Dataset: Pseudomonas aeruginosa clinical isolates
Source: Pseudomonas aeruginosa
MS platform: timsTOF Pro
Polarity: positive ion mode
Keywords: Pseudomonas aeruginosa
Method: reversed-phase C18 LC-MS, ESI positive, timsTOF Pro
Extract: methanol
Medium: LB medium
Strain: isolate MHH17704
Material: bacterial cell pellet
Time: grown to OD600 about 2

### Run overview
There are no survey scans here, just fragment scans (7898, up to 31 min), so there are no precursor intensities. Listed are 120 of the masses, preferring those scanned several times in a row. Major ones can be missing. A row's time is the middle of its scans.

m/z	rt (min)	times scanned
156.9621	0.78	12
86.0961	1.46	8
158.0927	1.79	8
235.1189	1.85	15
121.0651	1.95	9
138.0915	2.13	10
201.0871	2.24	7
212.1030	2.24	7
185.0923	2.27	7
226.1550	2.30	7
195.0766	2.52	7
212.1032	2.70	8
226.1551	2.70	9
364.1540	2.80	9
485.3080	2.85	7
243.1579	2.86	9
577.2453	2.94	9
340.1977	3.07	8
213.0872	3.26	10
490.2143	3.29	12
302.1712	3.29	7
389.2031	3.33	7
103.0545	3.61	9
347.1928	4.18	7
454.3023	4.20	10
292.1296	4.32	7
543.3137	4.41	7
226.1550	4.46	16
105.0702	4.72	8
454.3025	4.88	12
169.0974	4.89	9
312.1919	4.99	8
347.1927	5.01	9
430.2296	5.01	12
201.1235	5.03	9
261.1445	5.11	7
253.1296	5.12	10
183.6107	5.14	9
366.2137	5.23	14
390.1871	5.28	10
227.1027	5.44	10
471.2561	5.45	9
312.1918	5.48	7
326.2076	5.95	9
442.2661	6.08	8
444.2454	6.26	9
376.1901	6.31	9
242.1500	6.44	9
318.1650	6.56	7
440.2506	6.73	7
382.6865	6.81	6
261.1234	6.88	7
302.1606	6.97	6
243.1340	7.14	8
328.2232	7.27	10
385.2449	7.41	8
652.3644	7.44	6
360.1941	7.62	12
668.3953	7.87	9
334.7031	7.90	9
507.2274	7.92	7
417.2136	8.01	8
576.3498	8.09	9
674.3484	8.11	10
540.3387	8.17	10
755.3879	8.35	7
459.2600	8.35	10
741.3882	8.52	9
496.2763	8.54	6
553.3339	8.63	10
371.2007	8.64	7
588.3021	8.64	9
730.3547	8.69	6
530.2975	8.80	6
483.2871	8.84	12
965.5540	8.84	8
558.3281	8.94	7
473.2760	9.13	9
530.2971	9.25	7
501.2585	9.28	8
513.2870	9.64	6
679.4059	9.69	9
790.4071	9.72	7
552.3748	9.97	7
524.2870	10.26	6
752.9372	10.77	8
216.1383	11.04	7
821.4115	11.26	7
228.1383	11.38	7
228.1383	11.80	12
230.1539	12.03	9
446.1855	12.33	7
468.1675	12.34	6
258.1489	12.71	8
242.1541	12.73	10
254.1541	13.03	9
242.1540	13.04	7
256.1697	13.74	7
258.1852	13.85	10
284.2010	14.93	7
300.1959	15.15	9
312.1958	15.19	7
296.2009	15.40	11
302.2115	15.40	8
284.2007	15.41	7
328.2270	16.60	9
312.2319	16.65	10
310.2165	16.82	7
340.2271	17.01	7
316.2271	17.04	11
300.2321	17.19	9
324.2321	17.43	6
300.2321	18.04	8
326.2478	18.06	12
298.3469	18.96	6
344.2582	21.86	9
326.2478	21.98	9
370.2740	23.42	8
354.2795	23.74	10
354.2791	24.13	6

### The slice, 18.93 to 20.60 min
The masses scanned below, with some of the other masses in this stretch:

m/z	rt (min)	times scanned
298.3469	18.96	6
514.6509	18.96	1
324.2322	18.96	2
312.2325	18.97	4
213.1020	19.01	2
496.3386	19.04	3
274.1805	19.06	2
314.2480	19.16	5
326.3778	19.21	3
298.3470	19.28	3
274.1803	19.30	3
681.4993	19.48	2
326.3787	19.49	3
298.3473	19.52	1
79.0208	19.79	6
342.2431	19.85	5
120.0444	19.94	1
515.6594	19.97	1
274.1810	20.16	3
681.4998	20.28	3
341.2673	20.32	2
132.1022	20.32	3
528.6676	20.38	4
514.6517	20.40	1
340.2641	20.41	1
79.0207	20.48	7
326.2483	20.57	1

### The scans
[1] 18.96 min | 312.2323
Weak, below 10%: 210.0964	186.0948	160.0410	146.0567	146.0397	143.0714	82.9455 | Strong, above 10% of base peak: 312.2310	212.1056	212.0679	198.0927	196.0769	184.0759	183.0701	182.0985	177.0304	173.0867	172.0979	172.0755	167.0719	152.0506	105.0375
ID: Ion C21H30NO+, likely [M+H]+ of C21H29NO; structure open.

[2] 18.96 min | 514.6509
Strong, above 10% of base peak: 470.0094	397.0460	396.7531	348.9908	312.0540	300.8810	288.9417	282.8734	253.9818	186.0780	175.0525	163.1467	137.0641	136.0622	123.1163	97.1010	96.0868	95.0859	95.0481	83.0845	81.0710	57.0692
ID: Low-mass fragments fit 136.0622 C5H6N5+, 97.1010 C7H13+, 95.0859 C7H11+.

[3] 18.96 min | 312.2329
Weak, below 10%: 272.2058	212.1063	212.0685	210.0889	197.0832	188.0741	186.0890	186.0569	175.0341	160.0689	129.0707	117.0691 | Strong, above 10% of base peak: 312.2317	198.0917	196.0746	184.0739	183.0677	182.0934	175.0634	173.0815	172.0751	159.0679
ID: The ion is C21H30NO+. This scan alone may not settle the call.

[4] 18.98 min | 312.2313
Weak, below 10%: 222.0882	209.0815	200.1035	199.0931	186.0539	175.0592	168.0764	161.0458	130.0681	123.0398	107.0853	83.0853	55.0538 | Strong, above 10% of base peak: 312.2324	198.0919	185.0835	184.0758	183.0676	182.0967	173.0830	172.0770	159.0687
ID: Low-mass fragments fit 107.0853 C8H11+, 83.0853 C6H11+, 55.0538 C4H7+.

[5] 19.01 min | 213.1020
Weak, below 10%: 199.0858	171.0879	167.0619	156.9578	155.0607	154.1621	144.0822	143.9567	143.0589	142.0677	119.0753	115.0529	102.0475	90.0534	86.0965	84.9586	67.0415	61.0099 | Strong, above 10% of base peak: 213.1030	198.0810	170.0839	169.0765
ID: Ion C13H13N2O+, likely [M+H]+ of C13H12N2O; structure open. This scan alone may not settle the call. Estimated probability 0.88.
Possible structures for C13H12N2O [M+H]+ (probability):
Harmine, COc1ccc2c(c1)[nH]c1c(C)nccc12, p=0.39
6-Methoxyharman, COc1ccc2[nH]c3c(C)nccc3c2c1, p=0.10
something else, p=0.51
Annotated peaks:
102.0475 = C8H6+•
155.0607 = C10H7N2+ (loss of C3H6O)
169.0765 = C11H9N2+ (loss of C2H4O)
170.0839 = C11H10N2+•
213.1030 = precursor

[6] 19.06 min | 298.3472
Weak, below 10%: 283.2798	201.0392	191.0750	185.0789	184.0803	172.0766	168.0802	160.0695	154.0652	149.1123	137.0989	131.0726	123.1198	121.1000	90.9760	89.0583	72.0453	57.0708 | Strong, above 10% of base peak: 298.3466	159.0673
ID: Ion formula probably C20H44N+. This scan alone may not settle the call.

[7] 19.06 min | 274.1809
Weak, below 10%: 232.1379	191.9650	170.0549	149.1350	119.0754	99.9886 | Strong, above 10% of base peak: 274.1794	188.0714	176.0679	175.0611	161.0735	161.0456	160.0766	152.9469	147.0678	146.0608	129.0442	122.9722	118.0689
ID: Ion formula probably C17H24NO2+.

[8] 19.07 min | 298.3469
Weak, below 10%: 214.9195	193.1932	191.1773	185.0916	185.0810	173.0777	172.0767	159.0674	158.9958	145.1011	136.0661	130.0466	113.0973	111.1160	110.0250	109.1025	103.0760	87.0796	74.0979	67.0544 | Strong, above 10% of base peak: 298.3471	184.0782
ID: Ion formula probably C20H44N+.

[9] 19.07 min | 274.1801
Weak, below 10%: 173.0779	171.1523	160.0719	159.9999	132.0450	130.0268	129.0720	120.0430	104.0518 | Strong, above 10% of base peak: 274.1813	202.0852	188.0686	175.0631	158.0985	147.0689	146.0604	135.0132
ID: Ion C17H24NO2+, likely [M+H]+ of C17H23NO2; structure open.

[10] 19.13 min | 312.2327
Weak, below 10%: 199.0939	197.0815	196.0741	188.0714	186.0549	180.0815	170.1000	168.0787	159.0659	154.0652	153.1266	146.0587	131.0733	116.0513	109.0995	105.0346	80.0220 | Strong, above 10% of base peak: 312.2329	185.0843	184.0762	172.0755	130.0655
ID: Candidate ion formulas, none certain: C21H30NO+ 0.74. The first would be C21H29NO as [M+H]+. Assuming C21H30NO+: peaks explained: 184.0762 C12H10NO+, 172.0755 C11H10NO+, 154.0652 C11H8N+, 153.1266 C10H17O+, 130.0655 C9H8N+, 105.0346 C7H5O+.

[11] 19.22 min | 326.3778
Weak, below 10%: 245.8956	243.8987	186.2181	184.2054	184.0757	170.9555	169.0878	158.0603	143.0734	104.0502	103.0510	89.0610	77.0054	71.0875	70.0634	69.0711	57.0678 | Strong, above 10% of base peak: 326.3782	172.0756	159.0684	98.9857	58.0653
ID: Ion formula probably C22H48N+. The call may need more than this one scan.

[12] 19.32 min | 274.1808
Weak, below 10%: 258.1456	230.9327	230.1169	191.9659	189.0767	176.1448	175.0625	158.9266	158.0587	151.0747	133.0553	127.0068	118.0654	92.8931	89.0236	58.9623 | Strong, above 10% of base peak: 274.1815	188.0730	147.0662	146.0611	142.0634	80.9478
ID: Ion formula probably C17H24NO2+.

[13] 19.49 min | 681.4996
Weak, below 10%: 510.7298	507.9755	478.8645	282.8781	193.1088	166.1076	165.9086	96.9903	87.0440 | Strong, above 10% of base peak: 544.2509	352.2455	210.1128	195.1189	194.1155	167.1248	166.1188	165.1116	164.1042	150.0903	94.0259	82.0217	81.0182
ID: Ion formula probably C36H70N2NaO8+. Another ion of the same compound would help confirm this. Estimated probability 0.58.
Annotated peaks:
87.0440 = C4H7O2+
94.0259 = C3H5NNaO+
96.9903 = C2H2NaO3+
164.1042 = C8H15NNaO+
165.1116 = C7H17O4+
166.1076 = C6H16NO4+
194.1155 = C9H17NNaO2+
210.1128 = C11H16NO3+
352.2455 = C18H35NNaO4+

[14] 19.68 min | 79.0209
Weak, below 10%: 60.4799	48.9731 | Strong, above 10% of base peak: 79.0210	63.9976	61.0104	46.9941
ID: Likely Dimethyl sulfoxide, C[S+](C)[O-] (C2H6OS, [M+H]+). Estimated probability 0.78.
Possible structures for C2H6OS [M+H]+ (probability):
Dimethyl sulfoxide, C[S+](C)[O-], p=0.78
something else, p=0.22
Annotated peaks:
46.9941 = CH3S+ (loss of CH4O)
61.0104 = C2H5S+ (loss of H2O)
79.0210 = precursor

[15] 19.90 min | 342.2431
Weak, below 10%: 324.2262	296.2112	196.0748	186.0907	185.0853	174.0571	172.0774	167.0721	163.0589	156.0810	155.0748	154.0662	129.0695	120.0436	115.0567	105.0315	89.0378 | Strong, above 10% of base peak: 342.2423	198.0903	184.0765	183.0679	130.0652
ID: Candidate ion formulas, none certain: C22H32NO2+ 0.57. The first would be C22H31NO2 as [M+H]+. Assuming C22H32NO2+: fragments: 186.0907 C12H12NO+, 184.0765 C12H10NO+, 156.0810 C11H10N+, 154.0662 C11H8N+, 130.0652 C9H8N+, 129.0695 C10H9+, 120.0436 C7H6NO+, 89.0378 C7H5+.

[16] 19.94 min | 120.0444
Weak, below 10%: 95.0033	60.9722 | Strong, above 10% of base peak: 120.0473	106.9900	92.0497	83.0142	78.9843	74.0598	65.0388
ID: Ion C7H6NO+, likely [M+H]+ of C7H5NO; structure open. Much of the strong signal is not assigned to this ion.

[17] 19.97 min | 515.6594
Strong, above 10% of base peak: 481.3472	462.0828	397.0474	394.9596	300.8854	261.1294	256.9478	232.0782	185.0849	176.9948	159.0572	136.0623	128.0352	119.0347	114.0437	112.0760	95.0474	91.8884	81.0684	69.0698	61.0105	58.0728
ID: Low-mass fragments fit 136.0623 C5H6N5+, 112.0760 C6H10NO+, 69.0698 C5H9+.

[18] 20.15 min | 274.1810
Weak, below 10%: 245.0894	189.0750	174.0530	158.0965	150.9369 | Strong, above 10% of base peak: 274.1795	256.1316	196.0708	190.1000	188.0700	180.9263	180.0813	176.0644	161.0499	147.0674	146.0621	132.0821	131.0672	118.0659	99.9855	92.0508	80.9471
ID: Ion formula probably C17H24NO2+. This scan alone may not settle the call.

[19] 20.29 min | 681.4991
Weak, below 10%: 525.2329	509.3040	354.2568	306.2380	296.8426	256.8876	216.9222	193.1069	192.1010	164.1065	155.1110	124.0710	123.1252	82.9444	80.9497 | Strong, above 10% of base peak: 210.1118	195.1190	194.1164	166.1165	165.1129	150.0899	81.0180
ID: Ion formula probably C36H70N2NaO8+. Another ion of the same compound would help confirm this. Estimated probability 0.55.
Annotated peaks:
150.0899 = C7H13NNaO+
164.1065 = C10H14NO+
165.1129 = C7H17O4+
193.1069 = C8H17O5+
194.1164 = C9H17NNaO2+

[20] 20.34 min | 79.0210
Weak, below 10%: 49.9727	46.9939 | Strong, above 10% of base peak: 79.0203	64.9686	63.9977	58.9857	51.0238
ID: Likely Dimethyl sulfoxide, C[S+](C)[O-] (C2H6OS, [M+H]+). This scan alone may not settle the call. Estimated probability 0.73.
Possible structures for C2H6OS [M+H]+ (probability):
Dimethyl sulfoxide, C[S+](C)[O-], p=0.73
something else, p=0.27

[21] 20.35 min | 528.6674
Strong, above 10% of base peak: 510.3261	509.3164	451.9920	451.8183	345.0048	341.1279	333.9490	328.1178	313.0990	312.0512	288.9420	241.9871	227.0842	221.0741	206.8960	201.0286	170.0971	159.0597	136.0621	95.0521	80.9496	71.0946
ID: Low-mass fragments fit 170.0971 C12H12N+, 136.0621 C5H6N5+.

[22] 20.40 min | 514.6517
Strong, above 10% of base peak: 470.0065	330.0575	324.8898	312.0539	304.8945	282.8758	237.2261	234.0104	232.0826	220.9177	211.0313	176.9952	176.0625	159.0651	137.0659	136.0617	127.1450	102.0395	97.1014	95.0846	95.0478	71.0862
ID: Low-mass fragments fit 136.0617 C5H6N5+, 97.1014 C7H13+, 71.0862 C5H11+.

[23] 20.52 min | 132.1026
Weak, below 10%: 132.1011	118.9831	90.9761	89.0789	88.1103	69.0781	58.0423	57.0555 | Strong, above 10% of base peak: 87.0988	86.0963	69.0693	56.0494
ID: Mass differences fit CH2O2 to 86.0963. Low-mass fragments fit 86.0963 C5H12N+, 56.0494 C3H6N+.

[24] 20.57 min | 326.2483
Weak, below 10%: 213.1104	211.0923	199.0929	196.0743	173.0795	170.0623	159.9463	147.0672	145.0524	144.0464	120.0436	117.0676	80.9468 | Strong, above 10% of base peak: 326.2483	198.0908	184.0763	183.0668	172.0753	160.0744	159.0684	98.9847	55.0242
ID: Ion C22H32NO+, likely [M+H]+ of C22H31NO; structure open. Estimated probability 0.72. Class: Quinolines and derivatives.
Annotated peaks:
159.0684 = C10H9NO+•
172.0753 = C11H10NO+
184.0763 = C12H10NO+
198.0908 = C13H12NO+
326.2483 = precursor

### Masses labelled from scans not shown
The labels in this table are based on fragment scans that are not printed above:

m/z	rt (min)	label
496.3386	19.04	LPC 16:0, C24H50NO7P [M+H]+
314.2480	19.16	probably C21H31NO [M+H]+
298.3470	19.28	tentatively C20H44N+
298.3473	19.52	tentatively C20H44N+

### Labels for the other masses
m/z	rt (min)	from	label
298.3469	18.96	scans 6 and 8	tentatively C20H44N+
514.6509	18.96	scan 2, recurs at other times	unknown (perhaps background, or a peak's tail)
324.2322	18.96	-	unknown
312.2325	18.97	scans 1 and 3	probably C21H29NO [M+H]+
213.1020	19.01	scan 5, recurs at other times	probably C13H12N2O [M+H]+ (perhaps background, or a peak's tail)
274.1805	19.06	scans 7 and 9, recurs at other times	probably C17H23NO2 [M+H]+ (perhaps background, or a peak's tail)
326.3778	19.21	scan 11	tentatively C22H48N+
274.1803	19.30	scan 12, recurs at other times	tentatively C17H24NO2+ (perhaps background, or a peak's tail)
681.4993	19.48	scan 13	tentatively C36H70N2NaO8+
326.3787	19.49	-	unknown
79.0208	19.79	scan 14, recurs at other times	likely Dimethyl sulfoxide, C2H6OS [M+H]+, usually a lab contaminant (perhaps background, or a peak's tail)
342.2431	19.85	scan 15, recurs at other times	unknown (perhaps background, or a peak's tail)
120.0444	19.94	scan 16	probably C7H5NO [M+H]+ (the spectrum may be mixed)
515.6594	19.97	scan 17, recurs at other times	unknown (perhaps background, or a peak's tail)
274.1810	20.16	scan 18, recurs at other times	tentatively C17H24NO2+ (perhaps background, or a peak's tail)
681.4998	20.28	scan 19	tentatively C36H70N2NaO8+
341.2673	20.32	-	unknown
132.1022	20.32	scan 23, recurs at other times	unknown (perhaps background, or a peak's tail)
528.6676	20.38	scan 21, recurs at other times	unknown (perhaps background, or a peak's tail)
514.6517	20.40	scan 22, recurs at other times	unknown (perhaps background, or a peak's tail)
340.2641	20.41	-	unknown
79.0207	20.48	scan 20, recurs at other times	likely Dimethyl sulfoxide, C2H6OS [M+H]+, usually a lab contaminant (perhaps background, or a peak's tail)
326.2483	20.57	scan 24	probably C22H31NO [M+H]+